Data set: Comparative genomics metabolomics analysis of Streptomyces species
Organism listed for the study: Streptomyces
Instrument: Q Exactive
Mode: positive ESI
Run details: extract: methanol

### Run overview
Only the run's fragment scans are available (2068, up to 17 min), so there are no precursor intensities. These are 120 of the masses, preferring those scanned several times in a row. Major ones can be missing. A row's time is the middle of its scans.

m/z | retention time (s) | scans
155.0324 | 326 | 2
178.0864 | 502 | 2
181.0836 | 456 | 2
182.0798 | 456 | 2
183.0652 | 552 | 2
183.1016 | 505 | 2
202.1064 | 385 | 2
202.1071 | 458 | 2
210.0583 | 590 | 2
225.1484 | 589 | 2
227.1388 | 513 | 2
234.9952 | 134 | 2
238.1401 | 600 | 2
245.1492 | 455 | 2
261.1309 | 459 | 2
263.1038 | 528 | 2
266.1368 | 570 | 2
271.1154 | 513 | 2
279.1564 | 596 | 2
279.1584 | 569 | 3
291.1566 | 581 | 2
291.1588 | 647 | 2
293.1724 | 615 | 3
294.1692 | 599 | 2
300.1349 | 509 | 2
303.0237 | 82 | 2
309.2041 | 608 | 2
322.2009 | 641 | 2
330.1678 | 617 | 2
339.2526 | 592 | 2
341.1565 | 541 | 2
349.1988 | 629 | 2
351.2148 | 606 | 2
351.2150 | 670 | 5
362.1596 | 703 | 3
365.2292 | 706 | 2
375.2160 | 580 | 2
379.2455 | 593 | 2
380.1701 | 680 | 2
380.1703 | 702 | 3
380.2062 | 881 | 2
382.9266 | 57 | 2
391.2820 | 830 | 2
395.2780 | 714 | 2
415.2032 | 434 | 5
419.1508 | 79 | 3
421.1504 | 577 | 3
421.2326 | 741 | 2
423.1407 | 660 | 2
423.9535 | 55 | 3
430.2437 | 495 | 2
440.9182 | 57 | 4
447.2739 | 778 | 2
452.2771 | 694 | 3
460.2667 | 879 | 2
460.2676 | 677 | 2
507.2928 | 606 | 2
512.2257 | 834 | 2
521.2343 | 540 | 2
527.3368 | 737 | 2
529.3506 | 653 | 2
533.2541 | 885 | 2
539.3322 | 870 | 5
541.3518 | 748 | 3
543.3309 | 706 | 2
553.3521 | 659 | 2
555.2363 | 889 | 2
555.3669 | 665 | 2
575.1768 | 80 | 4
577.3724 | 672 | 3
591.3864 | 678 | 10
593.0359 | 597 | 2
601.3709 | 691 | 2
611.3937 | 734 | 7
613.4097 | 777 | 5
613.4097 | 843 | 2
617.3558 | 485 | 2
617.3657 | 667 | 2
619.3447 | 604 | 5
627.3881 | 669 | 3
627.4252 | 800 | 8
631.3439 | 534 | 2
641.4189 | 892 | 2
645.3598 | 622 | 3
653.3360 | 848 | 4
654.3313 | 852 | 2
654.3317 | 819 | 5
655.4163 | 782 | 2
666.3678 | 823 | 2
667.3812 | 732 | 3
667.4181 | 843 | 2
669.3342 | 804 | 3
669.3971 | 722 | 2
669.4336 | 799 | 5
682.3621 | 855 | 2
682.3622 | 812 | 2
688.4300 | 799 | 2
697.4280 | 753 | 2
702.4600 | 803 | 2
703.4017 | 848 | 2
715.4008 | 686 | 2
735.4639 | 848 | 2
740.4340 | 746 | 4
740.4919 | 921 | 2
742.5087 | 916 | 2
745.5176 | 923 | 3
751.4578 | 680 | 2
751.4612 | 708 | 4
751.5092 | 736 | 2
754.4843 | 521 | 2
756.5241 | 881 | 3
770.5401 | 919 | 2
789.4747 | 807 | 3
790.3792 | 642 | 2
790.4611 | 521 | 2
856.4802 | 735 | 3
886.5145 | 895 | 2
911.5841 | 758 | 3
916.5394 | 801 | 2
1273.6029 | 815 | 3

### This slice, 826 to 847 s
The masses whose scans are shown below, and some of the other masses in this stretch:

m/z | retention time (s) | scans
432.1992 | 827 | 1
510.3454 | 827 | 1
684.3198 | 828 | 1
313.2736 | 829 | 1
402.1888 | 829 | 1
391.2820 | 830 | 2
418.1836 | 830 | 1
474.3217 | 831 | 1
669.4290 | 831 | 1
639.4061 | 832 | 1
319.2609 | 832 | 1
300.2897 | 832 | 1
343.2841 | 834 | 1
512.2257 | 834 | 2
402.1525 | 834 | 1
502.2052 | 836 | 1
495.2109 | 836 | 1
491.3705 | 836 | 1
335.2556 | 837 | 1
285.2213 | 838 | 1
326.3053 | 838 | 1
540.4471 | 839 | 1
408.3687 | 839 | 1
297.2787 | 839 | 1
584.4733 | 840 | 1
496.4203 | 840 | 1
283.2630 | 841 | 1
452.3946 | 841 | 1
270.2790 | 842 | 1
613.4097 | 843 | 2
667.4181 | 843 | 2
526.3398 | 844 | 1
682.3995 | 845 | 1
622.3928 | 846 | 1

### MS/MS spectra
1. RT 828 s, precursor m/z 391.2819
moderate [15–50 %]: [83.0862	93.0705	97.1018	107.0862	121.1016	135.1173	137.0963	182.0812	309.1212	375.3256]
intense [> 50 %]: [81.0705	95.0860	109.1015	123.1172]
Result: By mass alone: 137.0963 C9H13O+, 135.1173 C10H15+, 123.1172 C9H15+, 121.1016 C9H13+, 109.1015 C8H13+, 107.0862 C8H11+, 97.1018 C7H13+, 95.0860 C7H11+, 93.0705 C7H9+, 83.0862 C6H11+, 81.0705 C6H9+. Tentative formulas, best first: C22H40NaO4+, score 0.12.

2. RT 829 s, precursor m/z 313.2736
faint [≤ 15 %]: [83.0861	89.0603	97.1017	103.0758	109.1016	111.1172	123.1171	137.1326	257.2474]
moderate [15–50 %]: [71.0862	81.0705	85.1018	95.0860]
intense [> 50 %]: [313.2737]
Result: Ion formula C19H37O3+; adduct and structure open. Confidence 1.00.
Peak assignments: 71.0862 C5H11+ | 81.0705 C6H9+ | 83.0861 C6H11+ | 85.1018 C6H13+ | 95.0860 C7H11+ | 97.1017 C7H13+ | 103.0758 C5H11O2+ | 109.1016 C8H13+ | 111.1172 C8H15+ | 123.1171 C9H15+ (C10H22O3 lost) | 137.1326 C10H17+ (C9H20O3 lost) | 257.2474 C16H33O2+ (C3H4O lost) | 313.2737 precursor

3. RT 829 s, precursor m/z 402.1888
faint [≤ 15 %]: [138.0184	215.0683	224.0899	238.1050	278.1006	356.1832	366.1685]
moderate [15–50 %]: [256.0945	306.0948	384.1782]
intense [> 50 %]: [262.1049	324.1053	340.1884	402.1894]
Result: [M+Na]+ of C20H29NO6; a weak lead is Homoharzianic acid, CCCC=CC=CC(O)=C1C(=O)C(CC(O)(C(=O)O)C(C)CC)N(C)C1=O or something close to it. Confidence 0.50.
Candidates for C20H29NO6 [M+Na]+, with the chance of each: Homoharzianic acid, CCCC=CC=CC(O)=C1C(=O)C(CC(O)(C(=O)O)C(C)CC)N(C)C1=O 0.37 | something else 0.63
Peak assignments: 138.0184 C6H4NO3+ | 215.0683 C11H12NaO3+ (C9H17NO3 lost) | 224.0899 C9H15NNaO4+ (C11H14O2 lost) | 238.1050 C10H17NNaO4+ (C10H12O2 lost) | 256.0945 C13H15NNaO3+ (C7H14O3 lost) | 262.1049 C12H17NNaO4+ (C8H12O2 lost) | 278.1006 C12H17NNaO5+ (C8H12O lost) | 306.0948 C13H17NNaO6+ (C7H12 lost) | 340.1884 C19H27NNaO3+ (CH2O3 lost) | 384.1782 C20H27NNaO5+ (H2O lost) | 402.1894 precursor

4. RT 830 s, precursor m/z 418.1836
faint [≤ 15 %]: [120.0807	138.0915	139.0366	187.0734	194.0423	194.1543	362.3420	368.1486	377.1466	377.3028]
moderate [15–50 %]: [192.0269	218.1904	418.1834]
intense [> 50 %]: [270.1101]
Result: Likely formula C20H29NO7 ([M+Na]+, ion C20H29NNaO7+). Confidence 0.86.
Peak assignments: 138.0915 C8H12NO+ | 192.0269 C7H7NNaO4+ | 194.0423 C7H9NNaO4+ | 194.1543 C12H20NO+ | 218.1904 C15H24N+ (C5H5NaO7 lost) | 270.1101 C14H17NNaO3+ (C6H12O4 lost) | 418.1834 precursor

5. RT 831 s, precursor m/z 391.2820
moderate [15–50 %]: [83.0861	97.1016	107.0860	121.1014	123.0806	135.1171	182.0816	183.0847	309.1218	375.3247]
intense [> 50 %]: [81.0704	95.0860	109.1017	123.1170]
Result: By mass alone: 135.1171 C10H15+, 123.1170 C9H15+, 123.0806 C8H11O+, 121.1014 C9H13+, 109.1017 C8H13+, 107.0860 C8H11+, 97.1016 C7H13+, 95.0860 C7H11+, 83.0861 C6H11+, 81.0704 C6H9+.

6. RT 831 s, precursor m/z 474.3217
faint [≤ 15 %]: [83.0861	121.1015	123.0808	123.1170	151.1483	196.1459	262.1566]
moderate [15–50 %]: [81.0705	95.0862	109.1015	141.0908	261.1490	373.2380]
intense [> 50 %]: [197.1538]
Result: Tentative composition C28H44NO5+. Confidence 0.63.
Peak assignments: 81.0705 C6H9+ | 83.0861 C6H11+ | 95.0862 C7H11+ | 109.1015 C8H13+ | 121.1015 C9H13+ | 123.0808 C8H11O+ | 123.1170 C9H15+ | 141.0908 C8H13O2+ | 151.1483 C11H19+ | 197.1538 C12H21O2+ | 261.1490 C16H21O3+ | 373.2380 C23H33O4+ (C5H11NO lost)

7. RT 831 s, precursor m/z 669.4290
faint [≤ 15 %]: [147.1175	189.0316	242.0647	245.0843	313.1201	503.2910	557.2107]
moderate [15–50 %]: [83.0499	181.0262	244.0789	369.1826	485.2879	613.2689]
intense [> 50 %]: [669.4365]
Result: By mass alone: 147.1175 C11H15+, 83.0499 C5H7O+.

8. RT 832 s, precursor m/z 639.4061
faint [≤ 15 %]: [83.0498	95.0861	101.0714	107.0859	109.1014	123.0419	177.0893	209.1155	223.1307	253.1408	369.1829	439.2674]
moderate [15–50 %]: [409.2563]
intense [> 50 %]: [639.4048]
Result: By mass alone: 109.1014 C8H13+, 107.0859 C8H11+, 101.0714 C4H9N2O+, 95.0861 C7H11+, 83.0498 C5H7O+.

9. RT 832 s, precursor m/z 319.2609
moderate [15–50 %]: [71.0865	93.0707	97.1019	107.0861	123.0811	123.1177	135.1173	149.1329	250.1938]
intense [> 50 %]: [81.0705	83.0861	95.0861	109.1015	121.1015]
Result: By mass alone: 109.1015 C8H13+, 107.0861 C8H11+, 97.1019 C7H13+, 95.0861 C7H11+, 83.0861 C6H11+, 81.0705 C6H9+. Tentative formulas, best first: C19H36NaO2+, score 0.09.

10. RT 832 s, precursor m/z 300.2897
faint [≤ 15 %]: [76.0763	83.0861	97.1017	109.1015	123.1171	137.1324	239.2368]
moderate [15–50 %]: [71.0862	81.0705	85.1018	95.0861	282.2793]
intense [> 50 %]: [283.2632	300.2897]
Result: [M+H]+ of C18H37NO2; probably Palmitoylethanolamide, CCCCCCCCCCCCCCCC(=O)NCCO or a near isomer. Confidence 0.75.
Peak assignments: 71.0862 C5H11+ | 76.0763 C3H10NO+ | 81.0705 C6H9+ | 83.0861 C6H11+ | 85.1018 C6H13+ | 95.0861 C7H11+ | 97.1017 C7H13+ | 109.1015 C8H13+ | 123.1171 C9H15+ | 239.2368 C16H31O+ (C2H7NO lost) | 282.2793 C18H36NO+ (H2O lost) | 283.2632 C18H35O2+ (NH3 lost) | 300.2897 precursor

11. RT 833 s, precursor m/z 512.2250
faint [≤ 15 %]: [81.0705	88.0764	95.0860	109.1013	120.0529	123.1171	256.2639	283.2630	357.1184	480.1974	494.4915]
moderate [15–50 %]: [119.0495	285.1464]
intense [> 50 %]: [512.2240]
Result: Likely formula C26H35NO8 ([M+Na]+, ion C26H35NNaO8+). This scan alone may not settle the call. Confidence 0.73.
Peak assignments: 81.0705 C6H9+ | 88.0764 C4H10NO+ | 95.0860 C7H11+ | 109.1013 C8H13+ | 119.0495 C8H7O+ | 123.1171 C9H15+ | 285.1464 C16H22NaO3+ | 357.1184 C17H20NNaO6+• | 512.2240 precursor

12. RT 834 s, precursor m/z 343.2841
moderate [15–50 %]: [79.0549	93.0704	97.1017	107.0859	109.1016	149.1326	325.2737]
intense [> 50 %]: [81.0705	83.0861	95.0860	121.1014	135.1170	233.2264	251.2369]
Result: [M+H]+ of MG 17:1, C20H38O4. Confidence 0.96.
Peak assignments: 79.0549 C6H7+ | 81.0705 C6H9+ | 83.0861 C6H11+ | 93.0704 C7H9+ | 95.0860 C7H11+ | 97.1017 C7H13+ | 107.0859 C8H11+ | 109.1016 C8H13+ | 121.1014 C9H13+ | 135.1170 C10H15+ | 149.1326 C11H17+ | 233.2264 C17H29+ | 251.2369 C17H31O+ (C3H8O3 lost) | 325.2737 C20H37O3+ (H2O lost)

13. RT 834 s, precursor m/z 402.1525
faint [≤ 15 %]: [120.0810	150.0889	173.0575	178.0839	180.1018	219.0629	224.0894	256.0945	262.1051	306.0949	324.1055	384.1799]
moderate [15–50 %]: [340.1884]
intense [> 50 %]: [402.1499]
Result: Mass differences fit C6H6 to 324.1055, C6H10O4 to 256.0945. By mass alone: 120.0810 C8H10N+.

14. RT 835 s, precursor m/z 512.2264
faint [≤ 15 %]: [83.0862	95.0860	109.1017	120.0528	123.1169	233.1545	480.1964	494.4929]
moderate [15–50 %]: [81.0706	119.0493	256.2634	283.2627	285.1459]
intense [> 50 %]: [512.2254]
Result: Tentative composition C26H35NNaO8+. This scan alone may not settle the call. Confidence 0.83.
Peak assignments: 81.0706 C6H9+ | 83.0862 C6H11+ | 95.0860 C7H11+ | 109.1017 C8H13+ | 119.0493 C8H7O+ | 123.1169 C9H15+ | 233.1545 C15H21O2+ | 512.2254 precursor

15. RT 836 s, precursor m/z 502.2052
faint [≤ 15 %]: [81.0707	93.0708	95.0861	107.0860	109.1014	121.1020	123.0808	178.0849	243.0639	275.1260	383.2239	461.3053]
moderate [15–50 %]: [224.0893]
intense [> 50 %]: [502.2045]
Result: By mass alone: 123.0808 C8H11O+, 121.1020 C9H13+, 109.1014 C8H13+, 107.0860 C8H11+, 95.0861 C7H11+. Tentative formulas, best first: C19H37NO12P+, score 0.11.

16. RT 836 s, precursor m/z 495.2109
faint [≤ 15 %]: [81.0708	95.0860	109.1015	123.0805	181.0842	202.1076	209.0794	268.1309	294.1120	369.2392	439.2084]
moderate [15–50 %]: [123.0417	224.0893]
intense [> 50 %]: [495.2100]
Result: By mass alone: 123.0805 C8H11O+, 109.1015 C8H13+, 95.0860 C7H11+.

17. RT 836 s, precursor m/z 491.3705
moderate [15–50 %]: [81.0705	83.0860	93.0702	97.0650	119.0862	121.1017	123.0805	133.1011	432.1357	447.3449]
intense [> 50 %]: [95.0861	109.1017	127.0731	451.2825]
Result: By mass alone: 133.1011 C10H13+, 123.0805 C8H11O+, 121.1017 C9H13+, 119.0862 C9H11+, 109.1017 C8H13+, 97.0650 C6H9O+, 95.0861 C7H11+, 93.0702 C7H9+, 83.0860 C6H11+, 81.0705 C6H9+.

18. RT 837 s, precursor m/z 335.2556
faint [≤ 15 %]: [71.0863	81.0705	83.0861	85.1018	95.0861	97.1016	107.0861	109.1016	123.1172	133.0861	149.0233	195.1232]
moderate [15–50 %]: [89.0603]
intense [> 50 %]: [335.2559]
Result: Tentative composition C19H36NaO3+. Another ion of the same compound would help confirm this. Confidence 0.79.
Peak assignments: 71.0863 C5H11+ | 81.0705 C6H9+ | 83.0861 C6H11+ | 85.1018 C6H13+ | 95.0861 C7H11+ | 97.1016 C7H13+ | 107.0861 C8H11+ | 109.1016 C8H13+ | 123.1172 C9H15+ | 335.2559 precursor

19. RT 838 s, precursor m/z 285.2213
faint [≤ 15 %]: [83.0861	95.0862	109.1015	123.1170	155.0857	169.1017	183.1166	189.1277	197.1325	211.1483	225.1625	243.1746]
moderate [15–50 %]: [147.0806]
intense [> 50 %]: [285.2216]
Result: Likely formula C20H28O ([M+H]+, ion C20H29O+). Confidence 0.78. Likely class: Prenol lipids.
Candidates for C20H28O [M+H]+, with the chance of each: 7-Dehydroabietanone, CC(C)c1ccc2c(c1)C(=O)CC1C(C)(C)CCCC21C 0.49 | something else 0.51
Peak assignments: 83.0861 C6H11+ | 95.0862 C7H11+ (C13H18O lost) | 109.1015 C8H13+ (C12H16O lost) | 123.1170 C9H15+ (C11H14O lost) | 147.0806 C10H11O+ (C10H18 lost) | 155.0857 C12H11+ (C8H18O lost) | 169.1017 C13H13+ (C7H16O lost) | 183.1166 C14H15+ (C6H14O lost) | 189.1277 C13H17O+ (C7H12 lost) | 197.1325 C15H17+ (C5H12O lost) | 211.1483 C16H19+ (C4H10O lost) | 243.1746 C17H23O+ (C3H6 lost) | 285.2216 precursor

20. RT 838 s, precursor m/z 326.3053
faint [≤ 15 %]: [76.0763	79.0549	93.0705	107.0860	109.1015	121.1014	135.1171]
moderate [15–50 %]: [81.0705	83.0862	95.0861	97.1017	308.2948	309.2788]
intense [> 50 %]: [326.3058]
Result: Tentatively the lipid NAE 18:1 (C20H39NO2, [M+H]+). Confidence 0.52.
Peak assignments: 76.0763 C3H10NO+ | 79.0549 C6H7+ | 81.0705 C6H9+ | 83.0862 C6H11+ | 93.0705 C7H9+ | 95.0861 C7H11+ | 97.1017 C7H13+ | 107.0860 C8H11+ | 109.1015 C8H13+ | 121.1014 C9H13+ | 135.1171 C10H15+ | 308.2948 C20H38NO+ (H2O lost) | 309.2788 C20H37O2+ (NH3 lost) | 326.3058 precursor

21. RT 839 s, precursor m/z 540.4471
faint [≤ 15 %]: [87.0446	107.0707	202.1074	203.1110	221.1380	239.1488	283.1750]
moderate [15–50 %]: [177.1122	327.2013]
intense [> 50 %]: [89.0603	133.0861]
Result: [M+NH4]+ of C28H58O8; a weak lead is CCCCCCCCCCCCCCOCCOCCOCCOCCOCCOCCOCCO or something close to it. Confidence 0.60.
Peak assignments: 107.0707 C4H11O3+ | 202.1074 C9H16NO4+ | 239.1488 C10H23O6+ | 327.2013 C14H31O8+

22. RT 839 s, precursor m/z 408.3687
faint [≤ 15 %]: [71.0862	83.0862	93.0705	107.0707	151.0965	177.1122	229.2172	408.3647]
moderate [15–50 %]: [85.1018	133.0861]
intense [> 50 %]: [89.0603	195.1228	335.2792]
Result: [M+NH4]+ of C22H46O5; a weak lead is 2-[2-[2-(2-tetradecoxyethoxy)ethoxy]ethoxy]ethanol, CCCCCCCCCCCCCCOCCOCCOCCOCCO or something close to it. Confidence 0.61.
Peak assignments: 71.0862 C5H11+ | 85.1018 C6H13+ | 107.0707 C4H11O3+ | 151.0965 C6H15O4+ | 195.1228 C8H19O5+ | 335.2792 C18H39O5+ (C4H11N lost) | 408.3647 precursor

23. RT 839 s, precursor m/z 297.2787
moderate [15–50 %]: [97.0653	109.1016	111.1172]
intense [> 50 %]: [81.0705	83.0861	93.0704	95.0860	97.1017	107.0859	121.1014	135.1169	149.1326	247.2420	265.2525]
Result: Likely formula C19H36O2 ([M+H]+, ion C19H37O2+). Confidence 0.84.
Peak assignments: 81.0705 C6H9+ | 83.0861 C6H11+ | 93.0704 C7H9+ | 95.0860 C7H11+ | 97.0653 C6H9O+ | 97.1017 C7H13+ | 107.0859 C8H11+ | 109.1016 C8H13+ (C11H24O2 lost) | 111.1172 C8H15+ (C11H22O2 lost) | 121.1014 C9H13+ | 135.1169 C10H15+ | 149.1326 C11H17+ | 247.2420 C18H31+ | 265.2525 C18H33O+ (CH4O lost)

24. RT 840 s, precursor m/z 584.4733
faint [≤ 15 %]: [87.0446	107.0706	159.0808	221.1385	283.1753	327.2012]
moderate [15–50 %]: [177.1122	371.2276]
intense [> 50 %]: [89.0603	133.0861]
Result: [M+NH4]+ of C30H62O9; a weak lead is CCCCCCCCCCCCCCOCCOCCOCCOCCOCCOCCOCCOCCO or something close to it. Confidence 0.60. Likely class: Organooxygen compounds.
Peak assignments: 87.0446 C4H7O2+ | 89.0603 C4H9O2+ | 133.0861 C6H13O3+ | 177.1122 C8H17O4+ | 371.2276 C16H35O9+

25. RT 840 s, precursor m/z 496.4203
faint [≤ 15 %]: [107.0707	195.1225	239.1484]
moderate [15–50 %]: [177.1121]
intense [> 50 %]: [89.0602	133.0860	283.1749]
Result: Likely formula C26H54O7 ([M+NH4]+, ion C26H58NO7+). Confidence 0.92.
Peak assignments: 107.0707 C4H11O3+

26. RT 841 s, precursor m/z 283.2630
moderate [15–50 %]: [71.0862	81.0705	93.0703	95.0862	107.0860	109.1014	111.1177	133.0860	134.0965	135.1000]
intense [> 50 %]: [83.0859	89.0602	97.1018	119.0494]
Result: Ion formula C18H35O2+; adduct and structure open. Confidence 1.00.
Peak assignments: 71.0862 C5H11+ | 81.0705 C6H9+ | 83.0859 C6H11+ | 93.0703 C7H9+ | 95.0862 C7H11+ (C11H24O2 lost) | 97.1018 C7H13+ (C11H22O2 lost) | 107.0860 C8H11+ | 109.1014 C8H13+ (C10H22O2 lost) | 111.1177 C8H15+ (C10H20O2 lost)

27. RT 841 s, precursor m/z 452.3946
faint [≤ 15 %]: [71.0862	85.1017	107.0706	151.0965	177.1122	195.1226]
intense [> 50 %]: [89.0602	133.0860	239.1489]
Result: [M+NH4]+ of C24H50O6; probably CCCCCCCCCCCCCCOCCOCCOCCOCCOCCO or a near isomer. Confidence 0.75.
Peak assignments: 71.0862 C5H11+ | 107.0706 C4H11O3+ | 151.0965 C6H15O4+ | 239.1489 C10H23O6+

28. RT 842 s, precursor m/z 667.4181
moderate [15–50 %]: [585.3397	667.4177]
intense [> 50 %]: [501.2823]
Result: Tentative composition C38H60NaO8+. Confidence 0.73.
Peak assignments: 501.2823 C27H42NaO7+ (C11H18O lost) | 585.3397 C32H50NaO8+ (C6H10 lost) | 667.4177 precursor

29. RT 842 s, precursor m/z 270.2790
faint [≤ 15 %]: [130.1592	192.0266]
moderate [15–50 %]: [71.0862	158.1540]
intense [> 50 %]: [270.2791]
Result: Likely formula C17H35NO ([M+H]+, ion C17H36NO+). Confidence 0.91.
Candidates for C17H35NO [M+H]+, with the chance of each: N-octylnonanamide, CCCCCCCCNC(=O)CCCCCCCC 0.10 | Capsi-amide, CC(=O)NCCCCCCCCCCCCC(C)C 0.04 | something else 0.86
Peak assignments: 71.0862 C5H11+ (C12H25NO lost) | 158.1540 C9H20NO+ (C8H16 lost) | 270.2791 precursor

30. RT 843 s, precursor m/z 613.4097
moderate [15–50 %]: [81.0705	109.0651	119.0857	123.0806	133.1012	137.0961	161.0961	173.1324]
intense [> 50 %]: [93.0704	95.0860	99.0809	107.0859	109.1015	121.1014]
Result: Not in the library, but it fragments like carbenoxolone (CC1(C(=O)O)CCC2(C)CCC3(C)C(=CC(=O)C4C5(C)CCC(OC(=O)CCC(=O)O)C(C)(C)C5CCC43C)C2C1) offset by +42.0470 = +C3H6. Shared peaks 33, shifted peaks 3. That gives C37H56O7 ([M+H]+). The formula is firmer than the structure.
Peak assignments: 81.0705 C6H9+ | 93.0704 C7H9+ | 95.0860 C7H11+ | 107.0859 C8H11+ | 109.0651 C7H9O+ | 109.1015 C8H13+ | 119.0857 C9H11+ | 121.1014 C9H13+ | 123.0806 C8H11O+ | 133.1012 C10H13+ | 137.0961 C9H13O+ | 161.0961 C11H13O+ | 173.1324 C13H17+

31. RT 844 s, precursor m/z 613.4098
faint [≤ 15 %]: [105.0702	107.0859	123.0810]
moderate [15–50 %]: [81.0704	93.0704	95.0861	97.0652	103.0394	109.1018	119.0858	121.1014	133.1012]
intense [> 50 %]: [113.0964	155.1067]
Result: Tentative composition C37H57O7+. Confidence 0.76.
Peak assignments: 81.0704 C6H9+ | 93.0704 C7H9+ | 95.0861 C7H11+ | 97.0652 C6H9O+ | 103.0394 C4H7O3+ | 105.0702 C8H9+ | 107.0859 C8H11+ | 109.1018 C8H13+ | 113.0964 C7H13O+ | 119.0858 C9H11+ | 121.1014 C9H13+ | 123.0810 C8H11O+ | 133.1012 C10H13+ | 155.1067 C9H15O2+

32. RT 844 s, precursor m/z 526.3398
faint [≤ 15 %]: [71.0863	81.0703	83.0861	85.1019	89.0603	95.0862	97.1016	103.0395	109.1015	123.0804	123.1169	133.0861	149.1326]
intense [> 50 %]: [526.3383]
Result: By mass alone: 149.1326 C11H17+, 133.0861 C6H13O3+, 123.1169 C9H15+, 123.0804 C8H11O+, 109.1015 C8H13+, 103.0395 C4H7O3+, 97.1016 C7H13+, 95.0862 C7H11+, 89.0603 C4H9O2+, 85.1019 C6H13+, 83.0861 C6H11+, 81.0703 C6H9+.

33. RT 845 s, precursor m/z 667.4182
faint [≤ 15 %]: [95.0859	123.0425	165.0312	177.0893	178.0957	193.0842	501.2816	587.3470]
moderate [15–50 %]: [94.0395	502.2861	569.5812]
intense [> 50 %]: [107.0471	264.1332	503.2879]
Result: Tentative composition C38H60NaO8+. This scan alone may not settle the call. Confidence 0.72.
Peak assignments: 95.0859 C7H11+ | 107.0471 C5H8NaO+ | 123.0425 C5H8NaO2+ | 165.0312 C10H6NaO+ | 177.0893 C9H14NaO2+ | 193.0842 C9H14NaO3+

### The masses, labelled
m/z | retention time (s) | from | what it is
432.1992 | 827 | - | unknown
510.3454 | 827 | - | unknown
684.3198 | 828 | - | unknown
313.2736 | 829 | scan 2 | C19H37O3+
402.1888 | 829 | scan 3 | tentatively Homoharzianic acid or an isomer, C20H29NO6 [M+Na]+
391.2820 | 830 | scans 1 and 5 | unknown
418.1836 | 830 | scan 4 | probably C20H29NO7 [M+Na]+
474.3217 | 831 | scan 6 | tentatively C28H44NO5+
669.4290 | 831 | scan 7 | unknown
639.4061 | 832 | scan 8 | unknown
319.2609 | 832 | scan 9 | unknown
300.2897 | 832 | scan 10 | likely Palmitoylethanolamide or an isomer, C18H37NO2 [M+H]+
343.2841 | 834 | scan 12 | MG 17:1, C20H38O4 [M+H]+
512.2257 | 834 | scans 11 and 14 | probably C26H35NO8 [M+Na]+
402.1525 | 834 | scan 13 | unknown
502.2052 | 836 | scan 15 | unknown
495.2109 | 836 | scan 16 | unknown
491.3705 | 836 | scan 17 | unknown
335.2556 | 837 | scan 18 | tentatively C19H36NaO3+
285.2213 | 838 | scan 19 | probably C20H28O [M+H]+
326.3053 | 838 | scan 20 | tentatively NAE 18:1, C20H39NO2 [M+H]+
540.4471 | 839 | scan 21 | tentatively CCCCCCCCCCCCCCOCCOCCOCCOCCOCCOCCOCCO or an isomer, C28H58O8 [M+NH4]+, usually a lab contaminant
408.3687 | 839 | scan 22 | tentatively 2-[2-[2-(2-tetradecoxyethoxy)ethoxy]ethoxy]ethanol or an isomer, C22H46O5 [M+NH4]+, usually a lab contaminant
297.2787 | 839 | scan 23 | probably C19H36O2 [M+H]+
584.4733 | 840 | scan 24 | tentatively CCCCCCCCCCCCCCOCCOCCOCCOCCOCCOCCOCCOCCO or an isomer, C30H62O9 [M+NH4]+, usually a lab contaminant
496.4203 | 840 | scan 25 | probably C26H54O7 [M+NH4]+, in a PEG-type series, so probably a contaminant
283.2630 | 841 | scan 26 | C18H35O2+
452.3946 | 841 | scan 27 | likely CCCCCCCCCCCCCCOCCOCCOCCOCCOCCO or an isomer, C24H50O6 [M+NH4]+, usually a lab contaminant
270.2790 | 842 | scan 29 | probably C17H35NO [M+H]+
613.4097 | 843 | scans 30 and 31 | probably C37H56O7 [M+H]+
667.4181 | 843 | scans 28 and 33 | tentatively C38H60NaO8+
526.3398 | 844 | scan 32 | unknown
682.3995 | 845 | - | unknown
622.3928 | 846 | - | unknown